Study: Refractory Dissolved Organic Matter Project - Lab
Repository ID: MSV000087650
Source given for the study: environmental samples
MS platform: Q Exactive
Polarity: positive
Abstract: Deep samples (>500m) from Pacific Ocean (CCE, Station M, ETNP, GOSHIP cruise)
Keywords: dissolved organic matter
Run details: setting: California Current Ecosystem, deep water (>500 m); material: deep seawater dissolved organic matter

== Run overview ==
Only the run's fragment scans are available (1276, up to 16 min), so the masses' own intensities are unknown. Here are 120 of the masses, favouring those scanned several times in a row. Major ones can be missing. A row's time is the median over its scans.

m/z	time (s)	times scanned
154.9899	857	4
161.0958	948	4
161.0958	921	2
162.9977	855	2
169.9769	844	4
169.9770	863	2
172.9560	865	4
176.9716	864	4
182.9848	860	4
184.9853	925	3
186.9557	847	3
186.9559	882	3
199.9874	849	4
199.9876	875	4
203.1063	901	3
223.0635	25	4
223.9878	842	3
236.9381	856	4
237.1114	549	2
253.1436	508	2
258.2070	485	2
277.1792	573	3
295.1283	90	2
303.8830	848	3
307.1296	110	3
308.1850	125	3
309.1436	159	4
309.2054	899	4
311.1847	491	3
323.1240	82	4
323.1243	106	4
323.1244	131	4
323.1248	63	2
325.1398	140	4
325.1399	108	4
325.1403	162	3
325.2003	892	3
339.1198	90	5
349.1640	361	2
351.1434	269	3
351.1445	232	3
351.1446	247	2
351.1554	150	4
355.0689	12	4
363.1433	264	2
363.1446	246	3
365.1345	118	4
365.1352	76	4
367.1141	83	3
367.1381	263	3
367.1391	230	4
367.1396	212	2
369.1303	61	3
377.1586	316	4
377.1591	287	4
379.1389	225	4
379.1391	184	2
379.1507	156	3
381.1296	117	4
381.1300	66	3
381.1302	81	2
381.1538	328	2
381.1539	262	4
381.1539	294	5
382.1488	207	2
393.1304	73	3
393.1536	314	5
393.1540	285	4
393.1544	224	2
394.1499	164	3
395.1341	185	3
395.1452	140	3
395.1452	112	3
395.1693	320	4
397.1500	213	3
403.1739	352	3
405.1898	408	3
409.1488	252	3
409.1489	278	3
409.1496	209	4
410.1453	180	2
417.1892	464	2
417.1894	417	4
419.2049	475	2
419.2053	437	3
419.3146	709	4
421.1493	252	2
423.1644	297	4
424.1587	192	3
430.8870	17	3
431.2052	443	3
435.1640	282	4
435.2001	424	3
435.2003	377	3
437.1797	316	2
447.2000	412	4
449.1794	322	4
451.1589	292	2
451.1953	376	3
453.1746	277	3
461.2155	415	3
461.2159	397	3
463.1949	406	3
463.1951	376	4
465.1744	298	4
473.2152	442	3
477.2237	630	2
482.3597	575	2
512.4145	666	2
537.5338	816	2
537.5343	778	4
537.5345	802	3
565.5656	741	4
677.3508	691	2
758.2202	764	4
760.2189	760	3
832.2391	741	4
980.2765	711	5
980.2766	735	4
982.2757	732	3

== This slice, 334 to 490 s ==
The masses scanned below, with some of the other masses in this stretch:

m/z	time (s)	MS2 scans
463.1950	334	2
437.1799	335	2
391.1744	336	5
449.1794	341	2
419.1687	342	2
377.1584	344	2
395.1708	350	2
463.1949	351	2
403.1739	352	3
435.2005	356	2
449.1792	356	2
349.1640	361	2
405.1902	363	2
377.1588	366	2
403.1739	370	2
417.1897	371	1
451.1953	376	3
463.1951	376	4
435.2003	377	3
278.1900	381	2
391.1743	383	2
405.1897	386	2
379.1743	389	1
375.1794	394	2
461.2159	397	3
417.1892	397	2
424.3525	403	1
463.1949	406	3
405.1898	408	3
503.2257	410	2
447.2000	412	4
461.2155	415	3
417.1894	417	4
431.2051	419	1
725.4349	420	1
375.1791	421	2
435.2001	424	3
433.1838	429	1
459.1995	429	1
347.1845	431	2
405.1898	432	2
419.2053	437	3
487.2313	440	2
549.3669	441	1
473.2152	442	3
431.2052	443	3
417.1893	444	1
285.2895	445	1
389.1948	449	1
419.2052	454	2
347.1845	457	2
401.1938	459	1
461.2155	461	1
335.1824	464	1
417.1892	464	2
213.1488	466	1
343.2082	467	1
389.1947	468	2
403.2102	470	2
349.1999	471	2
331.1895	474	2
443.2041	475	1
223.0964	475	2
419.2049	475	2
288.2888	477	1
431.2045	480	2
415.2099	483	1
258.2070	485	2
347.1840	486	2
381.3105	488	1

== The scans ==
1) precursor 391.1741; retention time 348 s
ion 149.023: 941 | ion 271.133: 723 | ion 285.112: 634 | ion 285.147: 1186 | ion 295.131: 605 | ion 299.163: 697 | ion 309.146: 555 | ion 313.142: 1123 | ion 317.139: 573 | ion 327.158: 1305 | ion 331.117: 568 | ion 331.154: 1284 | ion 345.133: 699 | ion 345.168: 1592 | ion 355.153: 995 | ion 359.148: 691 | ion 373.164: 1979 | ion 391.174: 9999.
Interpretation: Likely formula C21H26O7 ([M+H]+, ion C21H27O7+).
Assigned peaks:
149.023 C8H5O3+
271.133 C17H19O3+
285.147 C18H21O3+
299.163 C19H23O3+
313.142 C19H21O4+
327.158 C20H23O4+
331.117 C18H19O6+
331.154 C19H23O5+
345.133 C19H21O6+
345.168 C20H25O5+
355.153 C21H23O5+
359.148 C20H23O6+
373.164 C21H25O6+
391.174 C21H27O7+ (precursor)

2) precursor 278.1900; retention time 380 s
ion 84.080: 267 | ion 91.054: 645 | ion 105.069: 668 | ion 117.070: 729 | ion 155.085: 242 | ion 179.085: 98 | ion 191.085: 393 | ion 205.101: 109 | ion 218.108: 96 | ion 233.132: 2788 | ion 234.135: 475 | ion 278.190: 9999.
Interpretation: C20H23N, seen as [M+H]+. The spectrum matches Amitriptyline, CN(C)CCC=C1c2ccccc2CCc2ccccc21 (MSI level 2). (Dibenzocycloheptenes).
Assigned peaks:
84.080 C5H10N+
91.054 C7H7+ benzyl/tropylium
105.069 C8H9+
117.070 C9H9+
155.085 C12H11+
179.085 C14H11+
191.085 C15H11+
205.101 C16H13+ (*C=C1c2ccccc2CCc2ccccc21)
233.132 C18H17+
278.190 C20H24N+ (precursor)

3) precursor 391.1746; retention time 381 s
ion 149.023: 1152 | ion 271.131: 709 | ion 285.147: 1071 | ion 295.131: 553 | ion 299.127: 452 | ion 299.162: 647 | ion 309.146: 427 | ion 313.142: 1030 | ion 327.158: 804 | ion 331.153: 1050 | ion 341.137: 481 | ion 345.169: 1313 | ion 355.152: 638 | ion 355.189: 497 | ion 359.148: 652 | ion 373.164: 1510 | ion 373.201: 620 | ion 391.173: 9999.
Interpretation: Ion formula C21H27O7+; adduct and structure open.
Assigned peaks:
149.023 C8H5O3+
271.131 C17H19O3+
285.147 C18H21O3+
295.131 C19H19O3+
299.127 C18H19O4+
299.162 C19H23O3+
309.146 C20H21O3+
313.142 C19H21O4+
327.158 C20H23O4+
331.153 C19H23O5+
341.137 C20H21O5+
345.169 C20H25O5+
355.152 C21H23O5+
359.148 C20H23O6+
373.164 C21H25O6+
391.173 C21H27O7+ (precursor)

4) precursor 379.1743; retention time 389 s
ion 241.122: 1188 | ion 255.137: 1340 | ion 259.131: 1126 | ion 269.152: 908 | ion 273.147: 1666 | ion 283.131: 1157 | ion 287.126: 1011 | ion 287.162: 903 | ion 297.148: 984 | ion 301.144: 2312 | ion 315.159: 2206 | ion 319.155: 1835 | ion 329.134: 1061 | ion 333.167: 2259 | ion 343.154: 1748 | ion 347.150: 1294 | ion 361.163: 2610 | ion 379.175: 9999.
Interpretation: Likely formula C20H26O7 ([M+H]+, ion C20H27O7+).
Assigned peaks:
241.122 C16H17O2+
255.137 C17H19O2+
259.131 C16H19O3+
269.152 C18H21O2+
273.147 C17H21O3+
283.131 C18H19O3+
287.126 C17H19O4+
297.148 C19H21O3+
333.167 C19H25O5+
361.163 C20H25O6+
379.175 C20H27O7+ (precursor)

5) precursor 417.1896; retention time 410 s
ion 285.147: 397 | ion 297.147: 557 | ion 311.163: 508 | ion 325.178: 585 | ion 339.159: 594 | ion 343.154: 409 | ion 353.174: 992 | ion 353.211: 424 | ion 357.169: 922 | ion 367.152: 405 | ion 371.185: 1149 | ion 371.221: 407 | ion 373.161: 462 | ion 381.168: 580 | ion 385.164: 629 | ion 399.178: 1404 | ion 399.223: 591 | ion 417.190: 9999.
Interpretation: Tentative composition C23H29O7+.
Assigned peaks:
285.147 C18H21O3+
297.147 C19H21O3+
311.163 C20H23O3+
325.178 C21H25O3+
339.159 C21H23O4+
353.174 C22H25O4+
357.169 C21H25O5+
367.152 C22H23O5+
371.185 C22H27O5+
381.168 C23H25O5+
399.178 C23H27O6+
417.190 C23H29O7+ (precursor)

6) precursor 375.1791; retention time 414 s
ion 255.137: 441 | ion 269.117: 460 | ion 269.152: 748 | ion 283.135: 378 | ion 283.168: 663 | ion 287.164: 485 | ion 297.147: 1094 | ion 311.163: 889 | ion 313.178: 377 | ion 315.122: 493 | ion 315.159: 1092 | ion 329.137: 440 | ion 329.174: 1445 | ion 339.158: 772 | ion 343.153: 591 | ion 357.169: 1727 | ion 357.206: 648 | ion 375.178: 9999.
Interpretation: Ion formula C21H27O6+; adduct and structure open.
Assigned peaks:
255.137 C17H19O2+
269.152 C18H21O2+
283.168 C19H23O2+
287.164 C18H23O3+
297.147 C19H21O3+
311.163 C20H23O3+
313.178 C20H25O3+
315.159 C19H23O4+
329.137 C19H21O5+
329.174 C20H25O4+
339.158 C21H23O4+
343.153 C20H23O5+
357.169 C21H25O5+
375.178 C21H27O6+ (precursor)

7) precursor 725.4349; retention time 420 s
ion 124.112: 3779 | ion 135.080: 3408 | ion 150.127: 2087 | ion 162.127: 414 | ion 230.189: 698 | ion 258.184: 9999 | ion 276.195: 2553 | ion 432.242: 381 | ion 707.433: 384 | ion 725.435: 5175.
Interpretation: Fragments with one fitting formula: 150.127 C10H16N+, 135.080 C9H11O+, 124.112 C8H14N+. Candidate ion formulas, none certain: C41H61N2O9+, score 0.33. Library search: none.

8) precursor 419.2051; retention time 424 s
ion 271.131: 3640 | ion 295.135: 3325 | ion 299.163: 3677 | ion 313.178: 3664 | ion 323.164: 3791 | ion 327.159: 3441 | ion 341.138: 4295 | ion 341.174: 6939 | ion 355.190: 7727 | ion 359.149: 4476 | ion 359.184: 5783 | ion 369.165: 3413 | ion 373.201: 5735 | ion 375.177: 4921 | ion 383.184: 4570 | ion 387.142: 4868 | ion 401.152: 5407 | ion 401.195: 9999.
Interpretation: Losses from the precursor: 2 H2O to 383.184, C2H4O2 to 359.184, CH2O2 + H2O to 355.190. Formula: undetermined. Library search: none.

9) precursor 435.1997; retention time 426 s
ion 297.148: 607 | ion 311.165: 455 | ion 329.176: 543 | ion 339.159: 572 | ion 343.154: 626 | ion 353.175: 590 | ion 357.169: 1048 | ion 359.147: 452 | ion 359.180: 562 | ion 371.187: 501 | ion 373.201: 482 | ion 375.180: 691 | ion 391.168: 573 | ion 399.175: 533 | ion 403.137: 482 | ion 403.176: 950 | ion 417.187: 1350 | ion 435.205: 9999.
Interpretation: Formula: undetermined. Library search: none.

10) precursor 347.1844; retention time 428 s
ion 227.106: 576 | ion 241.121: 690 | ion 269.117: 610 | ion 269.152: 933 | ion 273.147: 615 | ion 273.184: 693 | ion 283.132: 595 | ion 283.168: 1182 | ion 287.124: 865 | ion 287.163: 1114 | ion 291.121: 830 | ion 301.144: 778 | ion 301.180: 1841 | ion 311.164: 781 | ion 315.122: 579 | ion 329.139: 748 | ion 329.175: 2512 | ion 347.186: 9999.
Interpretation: Likely formula C20H26O5 ([M+H]+, ion C20H27O5+).
Assigned peaks:
227.106 C15H15O2+
241.121 C16H17O2+
269.117 C17H17O3+
269.152 C18H21O2+
273.147 C17H21O3+
273.184 C18H25O2+
283.132 C18H19O3+
283.168 C19H23O2+
287.163 C18H23O3+
291.121 C16H19O5+
347.186 C20H27O5+ (precursor)

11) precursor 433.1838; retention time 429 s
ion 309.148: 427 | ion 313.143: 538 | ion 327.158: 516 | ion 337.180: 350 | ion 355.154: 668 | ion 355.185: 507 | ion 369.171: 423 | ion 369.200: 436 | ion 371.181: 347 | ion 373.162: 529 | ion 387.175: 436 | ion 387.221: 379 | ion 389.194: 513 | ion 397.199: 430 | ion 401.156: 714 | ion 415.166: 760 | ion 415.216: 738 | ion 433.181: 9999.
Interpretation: Tentative composition C23H29O8+. This scan alone may not settle the call.

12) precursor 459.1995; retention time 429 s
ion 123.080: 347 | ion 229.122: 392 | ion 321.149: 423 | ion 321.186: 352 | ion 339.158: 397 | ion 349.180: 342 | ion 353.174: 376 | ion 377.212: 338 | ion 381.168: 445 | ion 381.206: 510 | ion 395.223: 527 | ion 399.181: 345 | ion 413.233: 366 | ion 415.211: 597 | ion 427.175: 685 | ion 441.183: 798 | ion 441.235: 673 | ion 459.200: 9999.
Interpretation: Tentative composition C25H31O8+. This scan alone may not settle the call.

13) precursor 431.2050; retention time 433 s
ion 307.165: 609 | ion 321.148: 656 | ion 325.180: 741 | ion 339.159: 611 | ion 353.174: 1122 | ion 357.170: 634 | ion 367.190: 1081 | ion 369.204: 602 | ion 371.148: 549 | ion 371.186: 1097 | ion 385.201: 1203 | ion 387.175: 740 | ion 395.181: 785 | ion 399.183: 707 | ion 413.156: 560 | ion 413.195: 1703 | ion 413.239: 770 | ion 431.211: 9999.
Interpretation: Formula: undetermined. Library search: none.

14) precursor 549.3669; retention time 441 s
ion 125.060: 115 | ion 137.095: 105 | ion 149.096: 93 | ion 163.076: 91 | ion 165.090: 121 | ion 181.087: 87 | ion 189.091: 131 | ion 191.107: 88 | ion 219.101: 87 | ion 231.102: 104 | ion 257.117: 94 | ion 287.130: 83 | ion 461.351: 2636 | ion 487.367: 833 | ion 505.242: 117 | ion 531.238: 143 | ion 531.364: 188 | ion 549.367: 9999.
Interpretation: Tentative composition C34H49N2O4+. This scan alone may not settle the call.
Assigned peaks:
125.060 C7H9O2+
165.090 C10H13O2+
189.091 C12H13O2+
461.351 C31H45N2O+
487.367 C33H47N2O+
549.367 C34H49N2O4+ (precursor)

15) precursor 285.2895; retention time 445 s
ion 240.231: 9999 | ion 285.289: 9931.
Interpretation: [M+H]+ of C17H36N2O; a weak lead is N-[3-(Dimethylamino)propyl]dodecanamide, CCCCCCCCCCCC(=O)NCCCN(C)C or something close to it. Likely class: Fatty Acyls.
Assigned peaks:
240.231 C15H30NO+
285.289 C17H37N2O+ (precursor)

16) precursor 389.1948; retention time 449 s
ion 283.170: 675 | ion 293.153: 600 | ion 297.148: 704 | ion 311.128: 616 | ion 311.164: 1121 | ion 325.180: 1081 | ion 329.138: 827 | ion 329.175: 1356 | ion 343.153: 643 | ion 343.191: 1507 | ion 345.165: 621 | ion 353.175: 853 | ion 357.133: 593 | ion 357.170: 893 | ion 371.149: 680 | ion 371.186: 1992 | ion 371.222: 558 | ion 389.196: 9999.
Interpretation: Likely formula C22H28O6 ([M+H]+, ion C22H29O6+).

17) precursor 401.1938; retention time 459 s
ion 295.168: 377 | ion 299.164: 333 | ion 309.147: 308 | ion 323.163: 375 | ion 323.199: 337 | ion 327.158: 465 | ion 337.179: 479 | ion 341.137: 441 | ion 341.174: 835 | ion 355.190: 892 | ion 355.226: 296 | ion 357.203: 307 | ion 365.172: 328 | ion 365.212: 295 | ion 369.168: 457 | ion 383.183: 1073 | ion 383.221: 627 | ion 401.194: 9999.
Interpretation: Likely metal adduct ion.

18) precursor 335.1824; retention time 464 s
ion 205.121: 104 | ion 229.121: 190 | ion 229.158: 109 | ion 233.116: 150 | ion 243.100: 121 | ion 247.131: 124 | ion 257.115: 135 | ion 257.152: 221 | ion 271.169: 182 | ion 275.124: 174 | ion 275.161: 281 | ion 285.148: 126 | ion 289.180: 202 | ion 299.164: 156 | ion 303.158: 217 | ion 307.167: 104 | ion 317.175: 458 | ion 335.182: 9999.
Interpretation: Likely formula C17H28O5 ([M+Na]+, ion C17H28NaO5+). This scan alone may not settle the call.
Assigned peaks:
205.121 C13H17O2+
229.121 C15H17O2+
229.158 C16H21O+
233.116 C14H17O3+
247.131 C15H19O3+
257.152 C17H21O2+
275.124 C14H20NaO4+
275.161 C15H24NaO3+
335.182 C17H28NaO5+ (precursor)

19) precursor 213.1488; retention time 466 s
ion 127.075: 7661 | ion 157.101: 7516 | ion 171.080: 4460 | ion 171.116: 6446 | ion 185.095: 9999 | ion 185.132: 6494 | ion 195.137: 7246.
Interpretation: Ion formula C12H21O3+; adduct and structure open. This scan alone may not settle the call.

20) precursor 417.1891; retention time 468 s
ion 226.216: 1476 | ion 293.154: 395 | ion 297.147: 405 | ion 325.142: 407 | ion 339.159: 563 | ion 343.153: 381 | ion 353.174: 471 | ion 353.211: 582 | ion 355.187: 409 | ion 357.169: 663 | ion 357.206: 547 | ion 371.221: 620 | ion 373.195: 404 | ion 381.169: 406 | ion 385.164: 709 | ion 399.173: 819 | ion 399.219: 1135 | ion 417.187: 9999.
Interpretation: Tentative composition C23H29O7+.

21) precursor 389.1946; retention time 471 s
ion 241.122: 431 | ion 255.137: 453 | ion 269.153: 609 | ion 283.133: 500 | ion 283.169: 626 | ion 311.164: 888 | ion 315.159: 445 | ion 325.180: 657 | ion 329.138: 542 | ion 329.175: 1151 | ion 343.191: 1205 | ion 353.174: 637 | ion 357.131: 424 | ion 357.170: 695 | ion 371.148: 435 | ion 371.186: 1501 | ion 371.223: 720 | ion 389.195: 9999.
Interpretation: Likely formula C22H28O6 ([M+H]+, ion C22H29O6+).

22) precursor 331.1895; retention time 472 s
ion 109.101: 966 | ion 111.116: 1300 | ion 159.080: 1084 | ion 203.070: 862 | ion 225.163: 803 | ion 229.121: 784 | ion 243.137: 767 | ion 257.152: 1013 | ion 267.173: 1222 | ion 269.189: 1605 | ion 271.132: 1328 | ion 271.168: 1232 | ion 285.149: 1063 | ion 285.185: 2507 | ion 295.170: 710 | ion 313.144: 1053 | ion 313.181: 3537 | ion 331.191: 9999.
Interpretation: Losses from the precursor: C2H4O2 to 271.168, CH2O2 + H2O to 267.173. Fragments with one fitting formula: 111.116 C8H15+, 109.101 C8H13+. Formula: undetermined. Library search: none.

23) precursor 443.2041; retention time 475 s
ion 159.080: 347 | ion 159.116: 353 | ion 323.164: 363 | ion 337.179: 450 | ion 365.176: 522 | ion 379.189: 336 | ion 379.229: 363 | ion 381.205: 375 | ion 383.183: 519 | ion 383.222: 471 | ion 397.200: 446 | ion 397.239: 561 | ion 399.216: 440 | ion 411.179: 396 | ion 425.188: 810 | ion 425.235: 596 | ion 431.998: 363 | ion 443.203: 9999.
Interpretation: Tentative composition C25H31O7+. This scan alone may not settle the call.

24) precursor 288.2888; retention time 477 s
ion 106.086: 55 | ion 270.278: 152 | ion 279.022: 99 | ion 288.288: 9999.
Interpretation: Likely formula C17H37NO2 ([M+H]+, ion C17H38NO2+).
Assigned peaks:
106.086 C4H12NO2+
270.278 C17H36NO+
288.288 C17H38NO2+ (precursor)
Candidates for C17H34O2 [M+NH4]+, with the chance of each:
Methyl hexadecanoate, CCCCCCCCCCCCCCCC(=O)OC, p=0.06
FA 17:0, CCCCCCCCCCCCCCCCC(=O)O, p=0.04
none of these, p=0.90

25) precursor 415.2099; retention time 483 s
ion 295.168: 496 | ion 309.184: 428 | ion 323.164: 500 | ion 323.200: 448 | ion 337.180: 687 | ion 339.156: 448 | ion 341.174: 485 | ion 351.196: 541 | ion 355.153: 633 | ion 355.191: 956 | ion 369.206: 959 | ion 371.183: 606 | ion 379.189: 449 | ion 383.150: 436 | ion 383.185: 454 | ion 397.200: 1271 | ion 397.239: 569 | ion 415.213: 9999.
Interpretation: Losses from the precursor: 2 H2O to 379.189. Formula: undetermined. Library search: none.

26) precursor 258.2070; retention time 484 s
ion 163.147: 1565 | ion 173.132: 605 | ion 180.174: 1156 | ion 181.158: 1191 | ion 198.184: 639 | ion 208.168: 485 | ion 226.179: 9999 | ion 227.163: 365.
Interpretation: Formula: undetermined. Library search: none.

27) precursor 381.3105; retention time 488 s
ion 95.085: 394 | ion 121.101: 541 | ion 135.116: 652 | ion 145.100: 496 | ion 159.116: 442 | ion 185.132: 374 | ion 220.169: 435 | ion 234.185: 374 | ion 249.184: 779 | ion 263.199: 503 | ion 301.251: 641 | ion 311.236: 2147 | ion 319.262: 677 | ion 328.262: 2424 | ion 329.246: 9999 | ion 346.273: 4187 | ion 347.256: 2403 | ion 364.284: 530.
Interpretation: Tentative composition C22H41N2O3+. This scan alone may not settle the call.

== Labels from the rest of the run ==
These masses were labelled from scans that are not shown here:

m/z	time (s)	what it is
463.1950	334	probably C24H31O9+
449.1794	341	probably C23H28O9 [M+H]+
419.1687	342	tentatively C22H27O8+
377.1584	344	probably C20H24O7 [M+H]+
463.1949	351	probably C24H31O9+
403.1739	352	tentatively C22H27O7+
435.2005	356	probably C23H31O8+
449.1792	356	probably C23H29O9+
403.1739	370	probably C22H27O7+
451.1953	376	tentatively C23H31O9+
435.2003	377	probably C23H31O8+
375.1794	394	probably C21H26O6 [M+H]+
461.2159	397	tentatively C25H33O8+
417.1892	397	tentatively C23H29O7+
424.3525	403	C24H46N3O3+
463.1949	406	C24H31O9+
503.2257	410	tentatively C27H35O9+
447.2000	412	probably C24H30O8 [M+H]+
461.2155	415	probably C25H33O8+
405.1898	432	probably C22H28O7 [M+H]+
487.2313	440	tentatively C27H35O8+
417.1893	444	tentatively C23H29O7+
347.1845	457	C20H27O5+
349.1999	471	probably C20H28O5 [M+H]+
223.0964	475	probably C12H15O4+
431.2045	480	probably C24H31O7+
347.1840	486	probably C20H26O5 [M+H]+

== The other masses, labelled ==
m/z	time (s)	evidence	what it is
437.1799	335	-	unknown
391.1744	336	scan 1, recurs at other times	probably C21H26O7 [M+H]+ (perhaps background, or a peak's tail)
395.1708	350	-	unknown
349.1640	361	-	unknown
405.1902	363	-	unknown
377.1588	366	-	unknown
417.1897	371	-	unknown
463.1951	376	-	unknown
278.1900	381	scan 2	putatively Amitriptyline, C20H23N [M+H]+
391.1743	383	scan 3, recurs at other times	C21H27O7+ (perhaps background, or a peak's tail)
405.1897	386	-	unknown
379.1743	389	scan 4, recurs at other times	probably C20H26O7 [M+H]+ (perhaps background, or a peak's tail)
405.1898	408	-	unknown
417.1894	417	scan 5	tentatively C23H29O7+
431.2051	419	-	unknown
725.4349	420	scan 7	unknown
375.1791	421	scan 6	C21H27O6+
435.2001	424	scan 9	unknown
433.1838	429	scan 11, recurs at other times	tentatively C23H29O8+ (perhaps background, or a peak's tail)
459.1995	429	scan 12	tentatively C25H31O8+
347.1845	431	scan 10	probably C20H26O5 [M+H]+
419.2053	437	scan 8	unknown
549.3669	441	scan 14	tentatively C34H49N2O4+
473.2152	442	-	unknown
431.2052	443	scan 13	unknown
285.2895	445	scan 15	tentatively N-[3-(Dimethylamino)propyl]dodecanamide or an isomer, C17H36N2O [M+H]+, usually a lab contaminant
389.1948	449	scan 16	probably C22H28O6 [M+H]+
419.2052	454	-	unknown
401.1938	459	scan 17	probably a metal adduct ion
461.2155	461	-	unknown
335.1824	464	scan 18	probably C17H28O5 [M+Na]+
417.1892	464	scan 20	tentatively C23H29O7+
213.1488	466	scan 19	probably C12H21O3+
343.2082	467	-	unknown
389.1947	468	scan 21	probably C22H28O6 [M+H]+
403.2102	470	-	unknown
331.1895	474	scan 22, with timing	probably [M+H-H2O]+ of the molecule that gives 349.1999 (C20H28O5)
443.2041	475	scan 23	tentatively C25H31O7+
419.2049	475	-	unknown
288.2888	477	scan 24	probably C17H37NO2 [M+H]+
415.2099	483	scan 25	unknown
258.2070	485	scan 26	unknown
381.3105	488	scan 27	tentatively C22H41N2O3+

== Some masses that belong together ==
- At 471 s, 2 masses probably come from one molecule, C20H28O5: 349.1999 [M+H]+ and 331.1895 [M+H-H2O]+.